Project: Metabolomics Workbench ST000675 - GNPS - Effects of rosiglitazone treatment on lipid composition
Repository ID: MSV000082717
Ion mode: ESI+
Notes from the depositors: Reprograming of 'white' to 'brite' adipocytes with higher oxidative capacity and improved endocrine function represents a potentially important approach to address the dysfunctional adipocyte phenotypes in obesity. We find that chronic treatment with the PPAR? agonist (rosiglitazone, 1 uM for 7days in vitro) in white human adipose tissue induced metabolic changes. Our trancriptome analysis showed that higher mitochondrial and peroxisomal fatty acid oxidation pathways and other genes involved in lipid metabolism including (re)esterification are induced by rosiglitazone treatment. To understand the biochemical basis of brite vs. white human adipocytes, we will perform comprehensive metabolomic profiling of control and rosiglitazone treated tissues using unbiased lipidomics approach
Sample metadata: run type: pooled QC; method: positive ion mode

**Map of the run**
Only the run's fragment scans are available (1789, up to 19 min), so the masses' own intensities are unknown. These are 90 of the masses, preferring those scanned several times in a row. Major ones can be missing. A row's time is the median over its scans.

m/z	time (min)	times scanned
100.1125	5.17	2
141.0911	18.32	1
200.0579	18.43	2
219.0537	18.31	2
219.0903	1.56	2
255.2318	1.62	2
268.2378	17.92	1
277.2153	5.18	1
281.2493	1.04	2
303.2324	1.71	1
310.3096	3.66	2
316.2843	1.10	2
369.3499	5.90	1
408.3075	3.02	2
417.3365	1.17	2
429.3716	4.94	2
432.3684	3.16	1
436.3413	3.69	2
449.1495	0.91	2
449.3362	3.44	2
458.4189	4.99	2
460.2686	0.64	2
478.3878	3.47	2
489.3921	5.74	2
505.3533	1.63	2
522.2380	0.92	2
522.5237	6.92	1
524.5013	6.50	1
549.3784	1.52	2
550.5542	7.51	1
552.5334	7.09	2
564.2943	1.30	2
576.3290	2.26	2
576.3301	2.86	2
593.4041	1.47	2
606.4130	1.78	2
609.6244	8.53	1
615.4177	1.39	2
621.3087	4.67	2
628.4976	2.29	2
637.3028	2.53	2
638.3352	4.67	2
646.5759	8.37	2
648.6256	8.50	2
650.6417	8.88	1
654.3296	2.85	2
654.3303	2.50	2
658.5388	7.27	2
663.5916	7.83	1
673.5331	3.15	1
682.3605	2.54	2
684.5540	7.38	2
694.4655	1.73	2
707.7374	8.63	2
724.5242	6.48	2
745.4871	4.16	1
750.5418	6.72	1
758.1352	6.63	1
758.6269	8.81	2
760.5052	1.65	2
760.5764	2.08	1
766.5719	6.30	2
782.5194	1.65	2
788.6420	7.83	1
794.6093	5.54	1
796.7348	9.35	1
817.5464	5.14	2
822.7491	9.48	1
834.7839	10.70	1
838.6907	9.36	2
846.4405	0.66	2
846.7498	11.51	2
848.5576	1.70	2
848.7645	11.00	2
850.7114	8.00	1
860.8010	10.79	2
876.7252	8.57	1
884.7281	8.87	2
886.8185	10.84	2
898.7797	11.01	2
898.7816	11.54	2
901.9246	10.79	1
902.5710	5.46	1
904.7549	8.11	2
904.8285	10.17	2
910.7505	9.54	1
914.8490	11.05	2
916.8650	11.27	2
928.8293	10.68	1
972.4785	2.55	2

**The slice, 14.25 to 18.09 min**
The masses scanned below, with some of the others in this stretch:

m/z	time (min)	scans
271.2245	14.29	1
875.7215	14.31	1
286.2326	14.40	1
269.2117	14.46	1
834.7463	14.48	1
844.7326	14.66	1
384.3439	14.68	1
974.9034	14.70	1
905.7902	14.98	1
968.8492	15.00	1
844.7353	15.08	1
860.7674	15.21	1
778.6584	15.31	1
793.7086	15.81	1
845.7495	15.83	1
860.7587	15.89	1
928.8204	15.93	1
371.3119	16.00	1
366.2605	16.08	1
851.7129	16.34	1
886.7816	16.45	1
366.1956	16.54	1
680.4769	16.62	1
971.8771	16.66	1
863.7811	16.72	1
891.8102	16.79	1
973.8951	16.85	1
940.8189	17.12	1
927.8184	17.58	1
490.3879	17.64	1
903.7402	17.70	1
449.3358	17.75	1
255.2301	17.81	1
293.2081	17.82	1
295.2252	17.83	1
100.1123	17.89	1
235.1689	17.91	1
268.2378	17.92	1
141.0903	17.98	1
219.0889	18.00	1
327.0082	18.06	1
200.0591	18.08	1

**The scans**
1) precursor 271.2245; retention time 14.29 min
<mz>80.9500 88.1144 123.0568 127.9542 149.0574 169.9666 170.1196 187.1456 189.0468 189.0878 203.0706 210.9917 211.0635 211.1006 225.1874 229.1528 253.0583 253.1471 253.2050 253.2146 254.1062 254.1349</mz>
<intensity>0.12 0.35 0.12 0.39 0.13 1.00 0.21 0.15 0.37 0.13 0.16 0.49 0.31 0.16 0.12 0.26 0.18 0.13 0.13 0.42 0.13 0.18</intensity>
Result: Neutral losses: H2O to 253.2146.

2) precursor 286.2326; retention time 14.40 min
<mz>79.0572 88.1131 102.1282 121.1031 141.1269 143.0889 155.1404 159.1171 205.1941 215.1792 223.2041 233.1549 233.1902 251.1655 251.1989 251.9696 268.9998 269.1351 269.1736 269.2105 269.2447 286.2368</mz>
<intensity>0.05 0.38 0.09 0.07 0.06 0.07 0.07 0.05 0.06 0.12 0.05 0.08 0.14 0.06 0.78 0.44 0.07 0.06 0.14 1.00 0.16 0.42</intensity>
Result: By mass alone: 102.1282 C6H16N+, 88.1131 C5H14N+.

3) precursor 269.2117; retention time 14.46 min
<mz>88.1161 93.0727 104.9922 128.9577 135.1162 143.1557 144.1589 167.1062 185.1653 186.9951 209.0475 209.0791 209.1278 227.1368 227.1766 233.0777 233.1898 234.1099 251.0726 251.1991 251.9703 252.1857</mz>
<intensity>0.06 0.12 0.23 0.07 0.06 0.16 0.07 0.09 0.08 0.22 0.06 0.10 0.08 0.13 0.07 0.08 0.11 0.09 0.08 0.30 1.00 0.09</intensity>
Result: By mass alone: 135.1162 C10H15+.

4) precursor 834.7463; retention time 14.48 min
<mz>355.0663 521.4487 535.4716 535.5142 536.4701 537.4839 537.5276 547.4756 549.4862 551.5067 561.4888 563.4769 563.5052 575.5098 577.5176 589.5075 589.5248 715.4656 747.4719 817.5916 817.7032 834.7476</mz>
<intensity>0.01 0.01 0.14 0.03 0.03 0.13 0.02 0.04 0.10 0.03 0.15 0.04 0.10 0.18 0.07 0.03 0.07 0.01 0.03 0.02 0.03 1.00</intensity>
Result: Tentative composition C52H98NO6+. The selected precursor is its M+2 isotope peak. (p = 0.51)

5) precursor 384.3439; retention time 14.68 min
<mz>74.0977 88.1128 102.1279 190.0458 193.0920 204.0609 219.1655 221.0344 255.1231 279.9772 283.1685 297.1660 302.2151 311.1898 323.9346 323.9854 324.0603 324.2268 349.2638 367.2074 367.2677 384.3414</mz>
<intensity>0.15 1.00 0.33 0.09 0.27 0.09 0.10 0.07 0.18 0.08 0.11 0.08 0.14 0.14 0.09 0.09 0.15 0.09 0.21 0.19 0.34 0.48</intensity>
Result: By mass alone: 102.1279 C6H16N+, 88.1128 C5H14N+.

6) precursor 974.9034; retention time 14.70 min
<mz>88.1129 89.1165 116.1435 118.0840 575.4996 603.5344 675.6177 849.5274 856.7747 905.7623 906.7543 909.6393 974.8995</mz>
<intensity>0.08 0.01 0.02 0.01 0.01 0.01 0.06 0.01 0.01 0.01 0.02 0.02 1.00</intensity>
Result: By mass alone: 116.1435 C7H18N+, 88.1129 C5H14N+.

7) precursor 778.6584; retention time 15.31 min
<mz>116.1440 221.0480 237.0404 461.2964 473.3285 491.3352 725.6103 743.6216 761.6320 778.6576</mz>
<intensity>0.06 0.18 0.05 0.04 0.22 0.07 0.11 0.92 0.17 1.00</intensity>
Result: Neutral losses: NH3 to 761.6320, H2O + NH3 to 743.6216. By mass alone: 116.1440 C7H18N+.

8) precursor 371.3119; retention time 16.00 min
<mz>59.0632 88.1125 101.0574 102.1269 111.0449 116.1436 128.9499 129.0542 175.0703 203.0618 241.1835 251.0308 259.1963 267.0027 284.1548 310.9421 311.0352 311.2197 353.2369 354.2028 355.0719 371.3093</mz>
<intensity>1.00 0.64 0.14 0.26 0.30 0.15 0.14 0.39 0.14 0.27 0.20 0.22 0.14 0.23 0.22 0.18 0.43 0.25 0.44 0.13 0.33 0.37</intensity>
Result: By mass alone: 116.1436 C7H18N+, 111.0449 C6H7O2+, 102.1269 C6H16N+, 88.1125 C5H14N+.

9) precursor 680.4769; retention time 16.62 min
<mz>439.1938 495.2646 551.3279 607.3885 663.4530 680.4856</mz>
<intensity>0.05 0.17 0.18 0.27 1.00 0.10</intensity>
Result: Likely Tris(2,4-di-tert-butylphenyl)phosphate, CC(C)(C)c1ccc(OP(=O)(Oc2ccc(C(C)(C)C)cc2C(C)(C)C)Oc2ccc(C(C)(C)C)cc2C(C)(C)C)c(C(C)(C)C)c1 (C42H63O4P, [M+NH4]+). (p = 0.73). Likely class: Organic phosphoric acids and derivatives.
Ranked candidates for C42H63O4P [M+NH4]+: Tris(2,4-di-tert-butylphenyl)phosphate, CC(C)(C)c1ccc(OP(=O)(Oc2ccc(C(C)(C)C)cc2C(C)(C)C)Oc2ccc(C(C)(C)C)cc2C(C)(C)C)c(C(C)(C)C)c1 (0.73); tris(3,5-ditert-butylphenyl) phosphate, CC(C)(C)c1cc(OP(=O)(Oc2cc(C(C)(C)C)cc(C(C)(C)C)c2)Oc2cc(C(C)(C)C)cc(C(C)(C)C)c2)cc(C(C)(C)C)c1 (0.04); other (0.23)
Peaks: 495.2646 C30H40O4P+; 551.3279 C34H48O4P+; 607.3885 C38H56O4P+ (loss of C4H11N); 663.4530 C42H64O4P+ (loss of NH3); 680.4856 C42H67NO4P+ (precursor)

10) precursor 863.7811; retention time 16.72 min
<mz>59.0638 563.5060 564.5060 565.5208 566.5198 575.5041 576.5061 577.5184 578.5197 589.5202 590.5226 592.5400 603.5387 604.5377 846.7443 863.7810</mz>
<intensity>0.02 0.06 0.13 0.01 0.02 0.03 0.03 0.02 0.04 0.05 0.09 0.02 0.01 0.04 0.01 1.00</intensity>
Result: Tentative composition C53H103N2O6+. Another ion of the same compound would help confirm this. (p = 0.80).
Peaks: 563.5060 C36H67O4+; 565.5208 C36H69O4+; 575.5041 C37H67O4+; 589.5202 C38H69O4+; 863.7810 C53H103N2O6+ (precursor)

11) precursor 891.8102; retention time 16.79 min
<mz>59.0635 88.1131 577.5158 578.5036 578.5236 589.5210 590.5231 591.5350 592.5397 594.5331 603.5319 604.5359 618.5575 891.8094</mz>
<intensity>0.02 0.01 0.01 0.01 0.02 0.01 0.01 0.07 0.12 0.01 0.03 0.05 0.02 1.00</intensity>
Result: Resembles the [M+NH4]+ spectrum of TG 51:2 (m/z 862.7858); the precursor differs by +CH3N. 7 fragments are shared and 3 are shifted. Likely C55H103NO6, observed as [M+NH4]+. The formula is firmer than the structure.
Peaks: 589.5210 C38H69O4+; 591.5350 C38H71O4+; 891.8094 C55H107N2O6+ (precursor)

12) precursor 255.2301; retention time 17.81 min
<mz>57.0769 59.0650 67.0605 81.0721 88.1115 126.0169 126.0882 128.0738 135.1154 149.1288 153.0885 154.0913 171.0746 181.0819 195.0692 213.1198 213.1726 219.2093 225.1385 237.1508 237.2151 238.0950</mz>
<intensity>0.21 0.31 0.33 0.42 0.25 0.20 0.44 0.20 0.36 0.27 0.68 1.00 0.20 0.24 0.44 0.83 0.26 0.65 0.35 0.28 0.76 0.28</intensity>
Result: Tentative composition C16H31O2+. A better scan would help confirm this.

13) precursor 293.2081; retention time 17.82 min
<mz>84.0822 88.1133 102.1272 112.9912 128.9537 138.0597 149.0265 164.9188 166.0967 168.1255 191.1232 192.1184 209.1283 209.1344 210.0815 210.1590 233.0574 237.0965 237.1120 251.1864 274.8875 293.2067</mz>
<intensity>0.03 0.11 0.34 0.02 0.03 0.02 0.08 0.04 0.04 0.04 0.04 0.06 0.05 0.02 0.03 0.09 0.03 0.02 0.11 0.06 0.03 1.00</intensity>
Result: By mass alone: 166.0967 C8H12N3O+, 102.1272 C6H16N+.

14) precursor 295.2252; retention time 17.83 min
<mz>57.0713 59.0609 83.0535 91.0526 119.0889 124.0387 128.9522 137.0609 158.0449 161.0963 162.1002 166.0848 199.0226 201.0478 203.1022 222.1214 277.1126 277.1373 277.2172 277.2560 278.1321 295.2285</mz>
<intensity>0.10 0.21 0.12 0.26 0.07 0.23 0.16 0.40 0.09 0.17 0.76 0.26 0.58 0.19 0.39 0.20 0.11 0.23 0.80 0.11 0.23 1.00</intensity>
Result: Ion formula C18H31O3+; adduct and structure open.

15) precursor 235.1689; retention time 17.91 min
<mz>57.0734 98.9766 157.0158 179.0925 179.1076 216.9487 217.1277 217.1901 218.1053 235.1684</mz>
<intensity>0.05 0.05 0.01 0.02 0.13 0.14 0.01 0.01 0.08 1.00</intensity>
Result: Tentative composition C15H23O2+.

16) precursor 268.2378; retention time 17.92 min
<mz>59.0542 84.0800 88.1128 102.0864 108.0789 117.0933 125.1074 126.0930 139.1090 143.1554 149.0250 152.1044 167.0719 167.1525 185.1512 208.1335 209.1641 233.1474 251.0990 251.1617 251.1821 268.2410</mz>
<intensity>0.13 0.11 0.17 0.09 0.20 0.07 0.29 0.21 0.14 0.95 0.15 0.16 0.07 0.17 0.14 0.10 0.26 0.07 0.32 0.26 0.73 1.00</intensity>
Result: Neutral losses: C3H9N to 209.1641. By mass alone: 125.1074 C7H13N2+, 88.1128 C5H14N+, 84.0800 C5H10N+.

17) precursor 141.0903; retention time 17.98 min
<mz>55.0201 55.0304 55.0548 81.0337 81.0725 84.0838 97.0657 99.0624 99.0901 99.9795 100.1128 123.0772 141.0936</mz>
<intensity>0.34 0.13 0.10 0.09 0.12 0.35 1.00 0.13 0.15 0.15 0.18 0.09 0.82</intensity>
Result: By mass alone: 97.0657 C6H9O+, 81.0337 C5H5O+, 55.0548 C4H7+.

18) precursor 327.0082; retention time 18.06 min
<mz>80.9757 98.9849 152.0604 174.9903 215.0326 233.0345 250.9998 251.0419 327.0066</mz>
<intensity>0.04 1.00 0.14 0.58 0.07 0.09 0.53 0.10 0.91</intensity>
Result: Tentative composition C9H19Cl3O4P+.

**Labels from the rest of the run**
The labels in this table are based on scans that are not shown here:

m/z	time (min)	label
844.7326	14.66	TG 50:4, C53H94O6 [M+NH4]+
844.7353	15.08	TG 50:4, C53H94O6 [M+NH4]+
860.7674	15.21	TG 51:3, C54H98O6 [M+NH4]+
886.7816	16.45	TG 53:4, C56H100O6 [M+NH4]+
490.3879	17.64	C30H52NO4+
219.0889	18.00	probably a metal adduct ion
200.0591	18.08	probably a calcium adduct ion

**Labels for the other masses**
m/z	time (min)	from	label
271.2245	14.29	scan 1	unknown
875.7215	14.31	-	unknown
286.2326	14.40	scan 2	unknown
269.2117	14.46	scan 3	unknown
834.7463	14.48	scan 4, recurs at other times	perhaps an isotope peak of C52H98NO6+ (perhaps background, or a peak's tail)
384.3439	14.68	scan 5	unknown
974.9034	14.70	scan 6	unknown
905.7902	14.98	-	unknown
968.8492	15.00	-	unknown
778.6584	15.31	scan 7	unknown
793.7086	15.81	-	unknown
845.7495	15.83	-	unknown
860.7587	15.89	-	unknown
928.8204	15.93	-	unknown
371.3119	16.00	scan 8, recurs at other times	unknown (perhaps background, or a peak's tail)
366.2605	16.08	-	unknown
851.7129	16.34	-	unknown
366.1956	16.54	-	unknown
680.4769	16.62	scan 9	likely Tris(2,4-di-tert-butylphenyl)phosphate, C42H63O4P [M+NH4]+, usually a lab contaminant
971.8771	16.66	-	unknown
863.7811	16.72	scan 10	tentatively C53H103N2O6+
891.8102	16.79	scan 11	probably C55H103NO6 [M+NH4]+
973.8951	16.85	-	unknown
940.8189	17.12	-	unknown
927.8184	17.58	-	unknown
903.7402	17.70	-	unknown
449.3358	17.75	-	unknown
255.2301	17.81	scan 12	tentatively C16H31O2+
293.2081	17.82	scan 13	unknown
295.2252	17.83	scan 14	probably C18H31O3+
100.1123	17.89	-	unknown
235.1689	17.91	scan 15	tentatively C15H23O2+
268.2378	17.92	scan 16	unknown
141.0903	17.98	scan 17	unknown
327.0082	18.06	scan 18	tentatively C9H19Cl3O4P+